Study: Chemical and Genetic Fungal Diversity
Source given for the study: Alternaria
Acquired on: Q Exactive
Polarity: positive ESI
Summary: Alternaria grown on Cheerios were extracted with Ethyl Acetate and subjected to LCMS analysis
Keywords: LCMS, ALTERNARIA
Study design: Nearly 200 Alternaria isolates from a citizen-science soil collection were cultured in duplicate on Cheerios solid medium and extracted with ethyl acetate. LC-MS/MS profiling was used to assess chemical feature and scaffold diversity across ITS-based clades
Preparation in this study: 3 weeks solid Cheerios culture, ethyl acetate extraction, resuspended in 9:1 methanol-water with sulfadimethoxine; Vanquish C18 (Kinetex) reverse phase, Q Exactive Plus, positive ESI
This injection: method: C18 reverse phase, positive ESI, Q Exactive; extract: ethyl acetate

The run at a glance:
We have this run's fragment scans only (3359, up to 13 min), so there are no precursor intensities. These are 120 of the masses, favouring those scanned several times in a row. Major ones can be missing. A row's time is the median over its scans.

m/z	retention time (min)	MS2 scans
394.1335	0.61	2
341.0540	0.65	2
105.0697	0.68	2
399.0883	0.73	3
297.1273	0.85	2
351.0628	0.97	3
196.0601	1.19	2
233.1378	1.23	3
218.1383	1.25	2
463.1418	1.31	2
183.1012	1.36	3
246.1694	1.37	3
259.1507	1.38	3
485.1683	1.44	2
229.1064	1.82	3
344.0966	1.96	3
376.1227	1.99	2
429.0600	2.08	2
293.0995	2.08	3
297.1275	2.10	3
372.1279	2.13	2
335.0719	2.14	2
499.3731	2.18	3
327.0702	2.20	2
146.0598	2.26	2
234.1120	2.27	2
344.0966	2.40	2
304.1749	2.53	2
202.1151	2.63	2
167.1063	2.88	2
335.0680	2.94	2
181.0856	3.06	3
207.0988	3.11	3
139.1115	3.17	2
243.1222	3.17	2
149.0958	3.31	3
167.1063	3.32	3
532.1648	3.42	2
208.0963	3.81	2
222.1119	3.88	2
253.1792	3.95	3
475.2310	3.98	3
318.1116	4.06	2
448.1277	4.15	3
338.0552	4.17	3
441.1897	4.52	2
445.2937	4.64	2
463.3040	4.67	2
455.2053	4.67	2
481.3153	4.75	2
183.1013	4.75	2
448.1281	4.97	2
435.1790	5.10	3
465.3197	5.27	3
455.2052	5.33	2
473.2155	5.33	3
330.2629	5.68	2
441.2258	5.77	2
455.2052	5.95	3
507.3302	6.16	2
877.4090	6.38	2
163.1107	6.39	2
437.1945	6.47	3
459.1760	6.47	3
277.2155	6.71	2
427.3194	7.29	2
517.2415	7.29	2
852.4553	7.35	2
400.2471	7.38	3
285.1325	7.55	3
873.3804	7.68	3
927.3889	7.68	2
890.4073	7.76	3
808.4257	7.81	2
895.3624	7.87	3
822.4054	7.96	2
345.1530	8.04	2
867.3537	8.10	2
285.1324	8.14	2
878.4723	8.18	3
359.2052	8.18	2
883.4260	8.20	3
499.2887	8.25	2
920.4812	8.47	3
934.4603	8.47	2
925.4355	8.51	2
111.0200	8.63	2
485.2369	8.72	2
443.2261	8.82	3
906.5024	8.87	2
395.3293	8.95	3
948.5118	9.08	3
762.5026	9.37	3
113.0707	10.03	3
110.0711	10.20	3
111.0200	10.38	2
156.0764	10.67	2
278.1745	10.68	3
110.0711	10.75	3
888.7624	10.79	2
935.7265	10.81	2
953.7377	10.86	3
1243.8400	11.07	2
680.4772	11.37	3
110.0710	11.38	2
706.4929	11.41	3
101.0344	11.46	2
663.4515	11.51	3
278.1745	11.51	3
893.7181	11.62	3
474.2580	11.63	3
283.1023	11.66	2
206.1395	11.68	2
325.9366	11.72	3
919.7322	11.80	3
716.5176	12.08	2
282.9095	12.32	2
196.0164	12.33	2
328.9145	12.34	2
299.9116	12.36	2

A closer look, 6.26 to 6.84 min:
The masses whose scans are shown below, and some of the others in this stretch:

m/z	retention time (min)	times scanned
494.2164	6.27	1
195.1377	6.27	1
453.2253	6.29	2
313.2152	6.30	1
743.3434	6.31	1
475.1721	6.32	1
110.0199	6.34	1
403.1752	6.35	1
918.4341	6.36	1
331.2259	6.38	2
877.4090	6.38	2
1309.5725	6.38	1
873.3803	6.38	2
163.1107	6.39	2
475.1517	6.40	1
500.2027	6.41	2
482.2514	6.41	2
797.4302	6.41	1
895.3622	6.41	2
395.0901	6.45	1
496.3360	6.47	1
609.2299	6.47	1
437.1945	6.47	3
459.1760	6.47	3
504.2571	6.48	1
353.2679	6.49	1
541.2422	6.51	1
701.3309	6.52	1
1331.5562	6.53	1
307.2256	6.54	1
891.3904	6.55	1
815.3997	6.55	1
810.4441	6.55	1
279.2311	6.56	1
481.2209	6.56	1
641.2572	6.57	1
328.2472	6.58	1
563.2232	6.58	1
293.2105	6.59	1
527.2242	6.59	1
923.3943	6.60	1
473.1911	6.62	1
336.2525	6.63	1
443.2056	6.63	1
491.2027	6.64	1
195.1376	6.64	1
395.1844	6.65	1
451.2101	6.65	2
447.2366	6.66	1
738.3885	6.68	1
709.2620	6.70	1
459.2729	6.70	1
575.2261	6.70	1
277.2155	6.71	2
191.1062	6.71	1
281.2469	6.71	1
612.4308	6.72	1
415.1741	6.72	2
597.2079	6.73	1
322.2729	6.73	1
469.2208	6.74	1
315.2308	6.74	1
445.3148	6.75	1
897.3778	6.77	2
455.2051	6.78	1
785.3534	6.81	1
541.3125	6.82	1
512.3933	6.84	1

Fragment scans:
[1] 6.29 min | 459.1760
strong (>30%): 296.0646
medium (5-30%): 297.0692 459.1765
Ion C26H28NaO6+, likely [M+Na]+ of C26H28O6; structure open.
Assigned peaks: m/z 459.1765 C26H28NaO6+ (precursor) | m/z 296.0646 C15H13NaO5+•

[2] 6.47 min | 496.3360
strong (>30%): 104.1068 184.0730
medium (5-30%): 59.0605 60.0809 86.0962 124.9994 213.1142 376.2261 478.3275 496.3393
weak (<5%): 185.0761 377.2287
Ion formula C24H51NO7P+; adduct and structure open.
Assigned peaks: m/z 496.3393 C24H51NO7P+ (precursor) | m/z 478.3275 C24H49NO6P+ | m/z 184.0730 C5H15NO4P+ | m/z 124.9994 C2H6O4P+ | m/z 104.1068 C5H14NO+ | m/z 86.0962 C5H12N+ | m/z 60.0809 C3H10N+

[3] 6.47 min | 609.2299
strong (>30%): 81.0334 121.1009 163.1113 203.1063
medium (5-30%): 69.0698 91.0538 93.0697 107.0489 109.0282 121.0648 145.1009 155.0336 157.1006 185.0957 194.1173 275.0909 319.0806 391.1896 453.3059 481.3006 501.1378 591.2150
Fragments with one fitting formula: 163.1113 C11H15O+, 157.1006 C12H13+, 155.0336 C7H7O4+, 145.1009 C11H13+, 121.1009 C9H13+, 121.0648 C8H9O+, 109.0282 C6H5O2+, 107.0489 C7H7O+, 93.0697 C7H9+, 91.0538 C7H7+, 81.0334 C5H5O+, 69.0698 C5H9+. Formula candidates: C33H37O11+, score 0.18; C31H38NaO11+, score 0.09.

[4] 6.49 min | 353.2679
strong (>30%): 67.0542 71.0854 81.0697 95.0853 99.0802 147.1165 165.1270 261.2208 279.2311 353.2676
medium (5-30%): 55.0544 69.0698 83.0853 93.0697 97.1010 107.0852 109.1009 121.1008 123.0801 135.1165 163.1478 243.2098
Ion formula C21H37O4+; adduct and structure open.
Assigned peaks: m/z 353.2676 C21H37O4+ (precursor) | m/z 279.2311 C18H31O2+ | m/z 261.2208 C18H29O+ | m/z 243.2098 C18H27+ | m/z 165.1270 C11H17O+ | m/z 163.1478 C12H19+ | m/z 147.1165 C11H15+ | m/z 135.1165 C10H15+ | m/z 123.0801 C8H11O+ | m/z 121.1008 C9H13+ | m/z 109.1009 C8H13+ | m/z 107.0852 C8H11+ | m/z 99.0802 C6H11O+ | m/z 97.1010 C7H13+ | m/z 95.0853 C7H11+ | m/z 93.0697 C7H9+ | m/z 83.0853 C6H11+ | m/z 81.0697 C6H9+ | m/z 71.0854 C5H11+ | m/z 69.0698 C5H9+ | m/z 67.0542 C5H7+ | m/z 55.0544 C4H7+

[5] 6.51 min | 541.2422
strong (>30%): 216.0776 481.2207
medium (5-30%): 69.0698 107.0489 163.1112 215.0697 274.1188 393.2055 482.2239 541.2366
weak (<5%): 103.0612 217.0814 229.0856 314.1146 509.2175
Ion C30H37O9+, likely [M+H]+ of C30H36O9; structure open. Another ion of the same compound would help confirm this.
Assigned peaks: m/z 541.2366 C30H37O9+ (precursor) | m/z 481.2207 C28H33O7+ | m/z 393.2055 C25H29O4+ | m/z 216.0776 C13H12O3+• | m/z 215.0697 C13H11O3+ | m/z 163.1112 C11H15O+ | m/z 107.0489 C7H7O+ | m/z 69.0698 C5H9+

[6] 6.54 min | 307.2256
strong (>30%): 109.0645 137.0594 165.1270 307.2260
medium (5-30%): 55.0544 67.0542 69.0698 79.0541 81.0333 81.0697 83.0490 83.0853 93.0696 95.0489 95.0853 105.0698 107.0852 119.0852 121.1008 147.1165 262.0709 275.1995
Ion formula C19H31O3+; adduct and structure open.
Assigned peaks: m/z 307.2260 C19H31O3+ (precursor) | m/z 275.1995 C18H27O2+ | m/z 165.1270 C11H17O+ | m/z 147.1165 C11H15+ | m/z 137.0594 C8H9O2+ | m/z 121.1008 C9H13+ | m/z 119.0852 C9H11+ | m/z 109.0645 C7H9O+ | m/z 107.0852 C8H11+ | m/z 105.0698 C8H9+ | m/z 95.0853 C7H11+ | m/z 95.0489 C6H7O+ | m/z 93.0696 C7H9+ | m/z 83.0853 C6H11+ | m/z 83.0490 C5H7O+ | m/z 81.0697 C6H9+ | m/z 81.0333 C5H5O+ | m/z 79.0541 C6H7+ | m/z 69.0698 C5H9+ | m/z 67.0542 C5H7+ | m/z 55.0544 C4H7+

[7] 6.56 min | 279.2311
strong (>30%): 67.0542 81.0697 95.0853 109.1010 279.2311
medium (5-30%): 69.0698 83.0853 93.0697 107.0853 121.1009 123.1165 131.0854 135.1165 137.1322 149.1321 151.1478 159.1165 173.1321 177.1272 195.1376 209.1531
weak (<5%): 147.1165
Ion formula C18H31O2+; adduct and structure open.
Assigned peaks: m/z 279.2311 C18H31O2+ (precursor) | m/z 209.1531 C13H21O2+ | m/z 195.1376 C12H19O2+ | m/z 177.1272 C12H17O+ | m/z 151.1478 C11H19+ | m/z 149.1321 C11H17+ | m/z 147.1165 C11H15+ | m/z 137.1322 C10H17+ | m/z 135.1165 C10H15+ | m/z 131.0854 C10H11+ | m/z 123.1165 C9H15+ | m/z 121.1009 C9H13+ | m/z 109.1010 C8H13+ | m/z 107.0853 C8H11+ | m/z 95.0853 C7H11+ | m/z 93.0697 C7H9+ | m/z 83.0853 C6H11+ | m/z 81.0697 C6H9+ | m/z 69.0698 C5H9+ | m/z 67.0542 C5H7+

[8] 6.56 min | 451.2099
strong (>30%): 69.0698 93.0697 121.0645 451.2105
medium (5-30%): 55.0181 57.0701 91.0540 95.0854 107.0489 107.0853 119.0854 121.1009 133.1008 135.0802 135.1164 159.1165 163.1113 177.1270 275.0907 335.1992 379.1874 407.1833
Ion formula C27H31O6+; adduct and structure open.
Assigned peaks: m/z 451.2105 C27H31O6+ (precursor) | m/z 407.1833 C25H27O5+ | m/z 335.1992 C23H27O2+ | m/z 275.0907 C15H15O5+ | m/z 177.1270 C12H17O+ | m/z 163.1113 C11H15O+ | m/z 159.1165 C12H15+ | m/z 135.1164 C10H15+ | m/z 135.0802 C9H11O+ | m/z 133.1008 C10H13+ | m/z 121.1009 C9H13+ | m/z 121.0645 C8H9O+ | m/z 119.0854 C9H11+ | m/z 107.0853 C8H11+ | m/z 107.0489 C7H7O+ | m/z 95.0854 C7H11+ | m/z 93.0697 C7H9+ | m/z 91.0540 C7H7+ | m/z 69.0698 C5H9+ | m/z 57.0701 C4H9+ | m/z 55.0181 C3H3O+

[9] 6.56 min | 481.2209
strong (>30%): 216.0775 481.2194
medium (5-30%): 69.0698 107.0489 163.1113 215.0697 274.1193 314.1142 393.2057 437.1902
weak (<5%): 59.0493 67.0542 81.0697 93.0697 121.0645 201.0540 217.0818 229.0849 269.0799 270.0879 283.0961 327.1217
Ion formula C28H33O7+; adduct and structure open. A better scan would help confirm this.
Assigned peaks: m/z 481.2194 C28H33O7+ (precursor) | m/z 393.2057 C25H29O4+ | m/z 327.1217 C19H19O5+ | m/z 314.1142 C18H18O5+• | m/z 283.0961 C17H15O4+ | m/z 274.1193 C16H18O4+• | m/z 229.0849 C14H13O3+ | m/z 216.0775 C13H12O3+• | m/z 215.0697 C13H11O3+ | m/z 201.0540 C12H9O3+ | m/z 163.1113 C11H15O+ | m/z 121.0645 C8H9O+ | m/z 107.0489 C7H7O+ | m/z 93.0697 C7H9+ | m/z 81.0697 C6H9+ | m/z 69.0698 C5H9+ | m/z 67.0542 C5H7+ | m/z 59.0493 C3H7O+

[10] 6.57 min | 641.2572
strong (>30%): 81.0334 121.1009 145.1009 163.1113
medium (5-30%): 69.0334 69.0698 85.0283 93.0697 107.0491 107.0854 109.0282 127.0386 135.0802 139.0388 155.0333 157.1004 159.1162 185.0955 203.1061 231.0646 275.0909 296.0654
Formula candidates: C34H41O12+, score 0.80. The first would be C34H40O12 as [M+H]+. Under C34H41O12+: assigned ions: 275.0909 C15H15O5+, 231.0646 C13H11O4+, 203.1061 C13H15O2+, 185.0955 C13H13O+, 163.1113 C11H15O+, 159.1162 C12H15+, 157.1004 C12H13+, 155.0333 C7H7O4+, 145.1009 C11H13+, 139.0388 C7H7O3+, 135.0802 C9H11O+, 127.0386 C6H7O3+, 121.1009 C9H13+, 109.0282 C6H5O2+, 107.0854 C8H11+, 107.0491 C7H7O+, 93.0697 C7H9+, 85.0283 C4H5O2+, 81.0334 C5H5O+, 69.0698 C5H9+, 69.0334 C4H5O+.

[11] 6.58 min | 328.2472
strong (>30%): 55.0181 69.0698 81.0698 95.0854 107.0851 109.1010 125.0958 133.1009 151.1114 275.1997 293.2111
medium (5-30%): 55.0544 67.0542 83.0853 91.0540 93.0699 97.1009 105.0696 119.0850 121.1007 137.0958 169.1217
Ion formula C18H34NO4+; adduct and structure open.
Assigned peaks: m/z 293.2111 C18H29O3+ | m/z 275.1997 C18H27O2+ | m/z 169.1217 C10H17O2+ | m/z 151.1114 C10H15O+ | m/z 137.0958 C9H13O+ | m/z 133.1009 C10H13+ | m/z 125.0958 C8H13O+ | m/z 121.1007 C9H13+ | m/z 119.0850 C9H11+ | m/z 109.1010 C8H13+ | m/z 107.0851 C8H11+ | m/z 105.0696 C8H9+ | m/z 97.1009 C7H13+ | m/z 95.0854 C7H11+ | m/z 93.0699 C7H9+ | m/z 91.0540 C7H7+ | m/z 83.0853 C6H11+ | m/z 81.0698 C6H9+ | m/z 69.0698 C5H9+ | m/z 67.0542 C5H7+ | m/z 55.0544 C4H7+ | m/z 55.0181 C3H3O+

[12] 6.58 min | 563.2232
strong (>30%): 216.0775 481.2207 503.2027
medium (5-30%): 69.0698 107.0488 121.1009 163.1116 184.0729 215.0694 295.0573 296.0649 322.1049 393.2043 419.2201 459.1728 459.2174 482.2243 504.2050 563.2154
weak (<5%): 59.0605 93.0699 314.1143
Elutes with scan 5, and together they fit one molecule, C30H36O9, as [M+H]+ there and [M+Na]+ here. So this ion is probably C30H36NaO9+.
Assigned peaks: m/z 503.2027 C28H32NaO7+ | m/z 481.2207 C28H33O7+ | m/z 419.2201 C27H31O4+ | m/z 393.2043 C25H29O4+ | m/z 295.0573 C15H12NaO5+ | m/z 216.0775 C13H12O3+• | m/z 215.0694 C13H11O3+ | m/z 163.1116 C11H15O+ | m/z 121.1009 C9H13+ | m/z 107.0488 C7H7O+ | m/z 93.0699 C7H9+ | m/z 69.0698 C5H9+

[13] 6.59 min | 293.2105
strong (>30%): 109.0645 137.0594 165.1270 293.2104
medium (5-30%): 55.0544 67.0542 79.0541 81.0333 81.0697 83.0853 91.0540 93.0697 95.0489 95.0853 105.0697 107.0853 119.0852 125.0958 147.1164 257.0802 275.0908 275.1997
Ion formula C18H29O3+; adduct and structure open.
Assigned peaks: m/z 293.2104 C18H29O3+ (precursor) | m/z 275.1997 C18H27O2+ | m/z 165.1270 C11H17O+ | m/z 147.1164 C11H15+ | m/z 137.0594 C8H9O2+ | m/z 125.0958 C8H13O+ | m/z 119.0852 C9H11+ | m/z 109.0645 C7H9O+ | m/z 107.0853 C8H11+ | m/z 105.0697 C8H9+ | m/z 95.0853 C7H11+ | m/z 95.0489 C6H7O+ | m/z 93.0697 C7H9+ | m/z 91.0540 C7H7+ | m/z 83.0853 C6H11+ | m/z 81.0697 C6H9+ | m/z 81.0333 C5H5O+ | m/z 79.0541 C6H7+ | m/z 67.0542 C5H7+ | m/z 55.0544 C4H7+

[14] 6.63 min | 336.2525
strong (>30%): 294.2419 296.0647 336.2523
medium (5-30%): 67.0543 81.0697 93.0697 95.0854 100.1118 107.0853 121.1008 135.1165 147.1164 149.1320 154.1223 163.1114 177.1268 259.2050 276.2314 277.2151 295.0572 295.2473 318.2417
Ion formula C20H34NO3+; adduct and structure open.
Assigned peaks: m/z 336.2523 C20H34NO3+ (precursor) | m/z 318.2417 C20H32NO2+ | m/z 294.2419 C18H32NO2+ | m/z 277.2151 C18H29O2+ | m/z 276.2314 C18H30NO+ | m/z 259.2050 C18H27O+ | m/z 177.1268 C12H17O+ | m/z 163.1114 C11H15O+ | m/z 154.1223 C9H16NO+ | m/z 149.1320 C11H17+ | m/z 147.1164 C11H15+ | m/z 135.1165 C10H15+ | m/z 121.1008 C9H13+ | m/z 107.0853 C8H11+ | m/z 100.1118 C6H14N+ | m/z 95.0854 C7H11+ | m/z 93.0697 C7H9+ | m/z 81.0697 C6H9+ | m/z 67.0543 C5H7+

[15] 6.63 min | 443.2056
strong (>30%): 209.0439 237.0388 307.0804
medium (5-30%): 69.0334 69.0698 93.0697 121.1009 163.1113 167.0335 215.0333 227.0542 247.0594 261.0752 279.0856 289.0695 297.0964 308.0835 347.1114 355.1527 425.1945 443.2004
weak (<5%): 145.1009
Ion formula probably C25H31O7+.
Assigned peaks: m/z 443.2004 C25H31O7+ (precursor) | m/z 425.1945 C25H29O6+ | m/z 355.1527 C21H23O5+ | m/z 347.1114 C18H19O7+ | m/z 307.0804 C15H15O7+ | m/z 297.0964 C14H17O7+ | m/z 289.0695 C15H13O6+ | m/z 279.0856 C14H15O6+ | m/z 261.0752 C14H13O5+ | m/z 247.0594 C13H11O5+ | m/z 237.0388 C11H9O6+ | m/z 227.0542 C10H11O6+ | m/z 215.0333 C12H7O4+ | m/z 209.0439 C10H9O5+ | m/z 167.0335 C8H7O4+ | m/z 163.1113 C11H15O+ | m/z 145.1009 C11H13+ | m/z 121.1009 C9H13+ | m/z 93.0697 C7H9+ | m/z 69.0698 C5H9+ | m/z 69.0334 C4H5O+

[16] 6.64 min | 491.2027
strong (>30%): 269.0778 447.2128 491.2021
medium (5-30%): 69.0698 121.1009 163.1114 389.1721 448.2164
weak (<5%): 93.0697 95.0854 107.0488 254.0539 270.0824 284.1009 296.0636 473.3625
Ion C27H32NaO7+, likely [M+Na]+ of C27H32O7; structure open.
Assigned peaks: m/z 491.2021 C27H32NaO7+ (precursor) | m/z 447.2128 C26H32NaO5+ | m/z 389.1721 C23H26NaO4+ | m/z 269.0778 C14H14NaO4+ | m/z 163.1114 C11H15O+ | m/z 121.1009 C9H13+ | m/z 69.0698 C5H9+

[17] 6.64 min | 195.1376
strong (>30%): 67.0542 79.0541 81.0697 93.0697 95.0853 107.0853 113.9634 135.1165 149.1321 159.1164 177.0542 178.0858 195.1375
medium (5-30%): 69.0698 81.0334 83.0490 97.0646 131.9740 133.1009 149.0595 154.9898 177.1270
Ion formula C12H19O2+; adduct and structure open.
Assigned peaks: m/z 195.1375 C12H19O2+ (precursor) | m/z 177.1270 C12H17O+ | m/z 159.1164 C12H15+ | m/z 149.1321 C11H17+ | m/z 135.1165 C10H15+ | m/z 133.1009 C10H13+ | m/z 107.0853 C8H11+ | m/z 97.0646 C6H9O+ | m/z 95.0853 C7H11+ | m/z 93.0697 C7H9+ | m/z 83.0490 C5H7O+ | m/z 81.0697 C6H9+ | m/z 81.0334 C5H5O+ | m/z 79.0541 C6H7+ | m/z 69.0698 C5H9+ | m/z 67.0542 C5H7+

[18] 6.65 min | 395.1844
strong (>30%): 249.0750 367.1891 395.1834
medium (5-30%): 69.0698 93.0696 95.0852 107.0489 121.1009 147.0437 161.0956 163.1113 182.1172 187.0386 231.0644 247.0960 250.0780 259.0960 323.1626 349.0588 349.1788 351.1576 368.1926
Ion formula probably C24H27O5+.
Assigned peaks: m/z 395.1834 C24H27O5+ (precursor) | m/z 367.1891 C23H27O4+ | m/z 351.1576 C22H23O4+ | m/z 349.1788 C23H25O3+ | m/z 323.1626 C21H23O3+ | m/z 259.0960 C15H15O4+ | m/z 249.0750 C13H13O5+ | m/z 247.0960 C14H15O4+ | m/z 231.0644 C13H11O4+ | m/z 187.0386 C11H7O3+ | m/z 163.1113 C11H15O+ | m/z 161.0956 C11H13O+ | m/z 147.0437 C9H7O2+ | m/z 121.1009 C9H13+ | m/z 107.0489 C7H7O+ | m/z 95.0852 C7H11+ | m/z 93.0696 C7H9+ | m/z 69.0698 C5H9+

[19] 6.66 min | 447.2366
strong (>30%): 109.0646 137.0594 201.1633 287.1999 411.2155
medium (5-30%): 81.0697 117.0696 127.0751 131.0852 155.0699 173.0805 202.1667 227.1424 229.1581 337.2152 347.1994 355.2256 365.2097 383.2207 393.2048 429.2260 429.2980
Ion formula C25H35O7+; adduct and structure open.
Assigned peaks: m/z 429.2260 C25H33O6+ | m/z 411.2155 C25H31O5+ | m/z 393.2048 C25H29O4+ | m/z 383.2207 C24H31O4+ | m/z 365.2097 C24H29O3+ | m/z 355.2256 C23H31O3+ | m/z 347.1994 C24H27O2+ | m/z 337.2152 C23H29O2+ | m/z 287.1999 C19H27O2+ | m/z 229.1581 C16H21O+ | m/z 227.1424 C16H19O+ | m/z 201.1633 C15H21+ | m/z 173.0805 C8H13O4+ | m/z 155.0699 C8H11O3+ | m/z 137.0594 C8H9O2+ | m/z 131.0852 C10H11+ | m/z 127.0751 C7H11O2+ | m/z 117.0696 C9H9+ | m/z 109.0646 C7H9O+ | m/z 81.0697 C6H9+

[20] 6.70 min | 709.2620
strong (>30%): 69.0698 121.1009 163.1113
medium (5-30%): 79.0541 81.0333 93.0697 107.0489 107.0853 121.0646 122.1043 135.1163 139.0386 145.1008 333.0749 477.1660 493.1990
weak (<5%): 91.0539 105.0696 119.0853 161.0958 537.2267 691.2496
Formula candidates: C41H41O11+, score 0.82. The first would be C41H40O11 as [M+H]+. Under C41H41O11+: assigned ions: 537.2267 C34H33O6+, 493.1990 C32H29O5+, 333.0749 C20H13O5+, 163.1113 C11H15O+, 161.0958 C11H13O+, 145.1008 C11H13+, 139.0386 C7H7O3+, 135.1163 C10H15+, 121.1009 C9H13+, 121.0646 C8H9O+, 119.0853 C9H11+, 107.0853 C8H11+, 107.0489 C7H7O+, 105.0696 C8H9+, 93.0697 C7H9+, 91.0539 C7H7+, 81.0333 C5H5O+, 79.0541 C6H7+, 69.0698 C5H9+.

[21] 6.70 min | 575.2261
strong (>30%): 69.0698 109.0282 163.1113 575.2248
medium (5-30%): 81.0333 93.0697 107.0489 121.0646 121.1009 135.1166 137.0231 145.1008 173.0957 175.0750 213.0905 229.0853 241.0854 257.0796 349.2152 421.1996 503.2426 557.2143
Ion formula probably C33H35O9+.
Assigned peaks: m/z 575.2248 C33H35O9+ (precursor) | m/z 557.2143 C33H33O8+ | m/z 503.2426 C31H35O6+ | m/z 421.1996 C26H29O5+ | m/z 349.2152 C24H29O2+ | m/z 257.0796 C15H13O4+ | m/z 241.0854 C15H13O3+ | m/z 229.0853 C14H13O3+ | m/z 213.0905 C14H13O2+ | m/z 175.0750 C11H11O2+ | m/z 173.0957 C12H13O+ | m/z 163.1113 C11H15O+ | m/z 145.1008 C11H13+ | m/z 137.0231 C7H5O3+ | m/z 135.1166 C10H15+ | m/z 121.1009 C9H13+ | m/z 121.0646 C8H9O+ | m/z 109.0282 C6H5O2+ | m/z 107.0489 C7H7O+ | m/z 93.0697 C7H9+ | m/z 81.0333 C5H5O+ | m/z 69.0698 C5H9+

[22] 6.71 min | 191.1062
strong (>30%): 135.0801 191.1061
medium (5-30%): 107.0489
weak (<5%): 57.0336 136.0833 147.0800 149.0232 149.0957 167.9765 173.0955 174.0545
Ion formula C12H15O2+; adduct and structure open.
Assigned peaks: m/z 191.1061 C12H15O2+ (precursor) | m/z 147.0800 C10H11O+ | m/z 135.0801 C9H11O+ | m/z 107.0489 C7H7O+ | m/z 57.0336 C3H5O+

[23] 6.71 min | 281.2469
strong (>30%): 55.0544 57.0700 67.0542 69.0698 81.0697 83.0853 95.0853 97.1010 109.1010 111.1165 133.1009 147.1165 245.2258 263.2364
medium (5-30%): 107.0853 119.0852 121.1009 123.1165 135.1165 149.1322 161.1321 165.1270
Ion formula C18H33O2+; adduct and structure open.
Assigned peaks: m/z 263.2364 C18H31O+ | m/z 245.2258 C18H29+ | m/z 165.1270 C11H17O+ | m/z 149.1322 C11H17+ | m/z 147.1165 C11H15+ | m/z 135.1165 C10H15+ | m/z 133.1009 C10H13+ | m/z 123.1165 C9H15+ | m/z 121.1009 C9H13+ | m/z 119.0852 C9H11+ | m/z 111.1165 C8H15+ | m/z 109.1010 C8H13+ | m/z 107.0853 C8H11+ | m/z 97.1010 C7H13+ | m/z 95.0853 C7H11+ | m/z 83.0853 C6H11+ | m/z 81.0697 C6H9+ | m/z 69.0698 C5H9+ | m/z 67.0542 C5H7+ | m/z 57.0700 C4H9+ | m/z 55.0544 C4H7+

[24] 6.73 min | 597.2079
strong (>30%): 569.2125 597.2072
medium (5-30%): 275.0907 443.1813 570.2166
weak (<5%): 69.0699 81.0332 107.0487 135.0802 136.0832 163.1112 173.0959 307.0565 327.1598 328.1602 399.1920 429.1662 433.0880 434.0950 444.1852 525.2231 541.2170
Precursor loses CO to 569.2125. Fragments with one fitting formula: 163.1112 C11H15O+, 135.0802 C9H11O+, 69.0699 C5H9+.

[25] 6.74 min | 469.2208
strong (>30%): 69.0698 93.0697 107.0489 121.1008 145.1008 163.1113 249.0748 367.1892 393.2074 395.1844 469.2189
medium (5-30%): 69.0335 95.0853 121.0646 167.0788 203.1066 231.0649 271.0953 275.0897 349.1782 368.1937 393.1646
Ion formula C27H33O7+; adduct and structure open.
Assigned peaks: m/z 469.2189 C27H33O7+ (precursor) | m/z 395.1844 C24H27O5+ | m/z 367.1892 C23H27O4+ | m/z 349.1782 C23H25O3+ | m/z 271.0953 C16H15O4+ | m/z 249.0748 C13H13O5+ | m/z 231.0649 C13H11O4+ | m/z 203.1066 C13H15O2+ | m/z 163.1113 C11H15O+ | m/z 145.1008 C11H13+ | m/z 121.1008 C9H13+ | m/z 121.0646 C8H9O+ | m/z 107.0489 C7H7O+ | m/z 95.0853 C7H11+ | m/z 93.0697 C7H9+ | m/z 69.0698 C5H9+ | m/z 69.0335 C4H5O+

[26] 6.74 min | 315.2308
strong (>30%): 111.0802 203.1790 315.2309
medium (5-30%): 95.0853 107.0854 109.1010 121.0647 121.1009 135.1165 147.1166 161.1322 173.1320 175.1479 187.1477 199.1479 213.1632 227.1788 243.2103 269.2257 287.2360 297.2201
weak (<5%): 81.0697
Ion formula C21H31O2+; adduct and structure open.
Assigned peaks: m/z 315.2309 C21H31O2+ (precursor) | m/z 297.2201 C21H29O+ | m/z 287.2360 C20H31O+ | m/z 269.2257 C20H29+ | m/z 243.2103 C18H27+ | m/z 227.1788 C17H23+ | m/z 213.1632 C16H21+ | m/z 203.1790 C15H23+ | m/z 199.1479 C15H19+ | m/z 187.1477 C14H19+ | m/z 175.1479 C13H19+ | m/z 173.1320 C13H17+ | m/z 161.1322 C12H17+ | m/z 147.1166 C11H15+ | m/z 135.1165 C10H15+ | m/z 121.1009 C9H13+ | m/z 121.0647 C8H9O+ | m/z 111.0802 C7H11O+ | m/z 109.1010 C8H13+ | m/z 107.0854 C8H11+ | m/z 95.0853 C7H11+ | m/z 81.0697 C6H9+

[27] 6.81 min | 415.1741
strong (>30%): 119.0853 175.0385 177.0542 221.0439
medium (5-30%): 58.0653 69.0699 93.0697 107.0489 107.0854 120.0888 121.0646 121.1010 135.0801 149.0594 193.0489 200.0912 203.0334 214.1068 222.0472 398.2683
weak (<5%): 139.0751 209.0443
Ion formula C23H27O7+; adduct and structure open.
Assigned peaks: m/z 221.0439 C11H9O5+ | m/z 209.0443 C10H9O5+ | m/z 203.0334 C11H7O4+ | m/z 193.0489 C10H9O4+ | m/z 177.0542 C10H9O3+ | m/z 175.0385 C10H7O3+ | m/z 149.0594 C9H9O2+ | m/z 139.0751 C8H11O2+ | m/z 135.0801 C9H11O+ | m/z 121.1010 C9H13+ | m/z 121.0646 C8H9O+ | m/z 119.0853 C9H11+ | m/z 107.0854 C8H11+ | m/z 107.0489 C7H7O+ | m/z 93.0697 C7H9+ | m/z 69.0699 C5H9+

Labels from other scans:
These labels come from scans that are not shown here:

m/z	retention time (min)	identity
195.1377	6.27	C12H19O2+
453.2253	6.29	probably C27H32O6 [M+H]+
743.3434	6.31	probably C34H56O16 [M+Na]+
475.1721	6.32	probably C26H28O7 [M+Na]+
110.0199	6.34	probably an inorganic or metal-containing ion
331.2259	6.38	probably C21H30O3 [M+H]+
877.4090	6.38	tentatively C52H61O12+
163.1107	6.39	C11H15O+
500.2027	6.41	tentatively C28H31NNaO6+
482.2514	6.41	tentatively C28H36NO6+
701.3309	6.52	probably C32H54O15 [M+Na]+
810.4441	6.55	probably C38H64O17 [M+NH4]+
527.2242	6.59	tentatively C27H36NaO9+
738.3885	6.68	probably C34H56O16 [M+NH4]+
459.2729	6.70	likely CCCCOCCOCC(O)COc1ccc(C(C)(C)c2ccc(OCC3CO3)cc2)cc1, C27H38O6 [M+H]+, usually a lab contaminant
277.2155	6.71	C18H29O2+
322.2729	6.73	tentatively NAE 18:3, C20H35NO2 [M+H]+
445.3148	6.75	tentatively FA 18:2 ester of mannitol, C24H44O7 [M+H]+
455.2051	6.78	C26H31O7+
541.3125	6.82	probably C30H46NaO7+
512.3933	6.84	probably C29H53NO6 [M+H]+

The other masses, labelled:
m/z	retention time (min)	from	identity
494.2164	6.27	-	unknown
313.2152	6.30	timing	probably [M+H-H2O]+ of the molecule that gives 331.2259 (C21H30O3)
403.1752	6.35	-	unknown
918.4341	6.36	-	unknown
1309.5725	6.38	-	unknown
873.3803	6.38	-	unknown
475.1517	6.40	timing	probably [M+K]+ of the molecule that gives 459.1760 (C26H28O6)
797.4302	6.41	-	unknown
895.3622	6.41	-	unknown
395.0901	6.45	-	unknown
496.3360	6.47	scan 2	C24H51NO7P+
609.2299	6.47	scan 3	unknown
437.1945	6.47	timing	probably [M+H]+ of the molecule that gives 459.1760 (C26H28O6)
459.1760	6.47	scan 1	probably C26H28O6 [M+Na]+
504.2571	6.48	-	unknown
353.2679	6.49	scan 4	C21H37O4+
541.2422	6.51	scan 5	probably C30H36O9 [M+H]+
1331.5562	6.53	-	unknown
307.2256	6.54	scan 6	C19H31O3+
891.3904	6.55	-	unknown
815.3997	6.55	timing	probably [M+Na]+ of the molecule that gives 810.4441 (C38H64O17)
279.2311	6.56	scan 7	C18H31O2+
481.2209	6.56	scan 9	probably C28H33O7+
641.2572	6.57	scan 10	unknown
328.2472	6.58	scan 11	C18H34NO4+
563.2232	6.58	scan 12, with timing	probably [M+Na]+ of the molecule that gives 541.2422 (C30H36O9)
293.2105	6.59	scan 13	C18H29O3+
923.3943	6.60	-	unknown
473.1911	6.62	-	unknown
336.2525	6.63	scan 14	C20H34NO3+
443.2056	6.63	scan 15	tentatively C25H31O7+
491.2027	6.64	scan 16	probably C27H32O7 [M+Na]+
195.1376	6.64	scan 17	C12H19O2+
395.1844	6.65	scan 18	tentatively C24H27O5+
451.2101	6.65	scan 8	C27H31O6+
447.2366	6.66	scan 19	C25H35O7+
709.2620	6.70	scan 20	unknown
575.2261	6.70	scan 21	tentatively C33H35O9+
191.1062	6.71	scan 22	C12H15O2+
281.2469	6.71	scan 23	C18H33O2+
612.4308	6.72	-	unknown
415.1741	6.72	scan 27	C23H27O7+
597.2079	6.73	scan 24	unknown
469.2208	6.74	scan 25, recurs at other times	C27H33O7+ (perhaps background, or a peak's tail)
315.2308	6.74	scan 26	C21H31O2+
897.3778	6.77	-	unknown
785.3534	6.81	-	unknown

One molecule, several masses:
- At 6.38 min, 2 masses probably come from one molecule, C21H30O3: 331.2259 [M+H]+ and 313.2152 [M+H-H2O]+.
- At 6.47 min, 3 masses probably come from one molecule, C26H28O6: 459.1760 [M+Na]+, 437.1945 [M+H]+ and 475.1517 [M+K]+.
- At 6.51 min, 2 masses probably come from one molecule, C30H36O9: 541.2422 [M+H]+ and 563.2232 [M+Na]+.
- At 6.55 min, 2 masses probably come from one molecule, C38H64O17: 810.4441 [M+NH4]+ and 815.3997 [M+Na]+.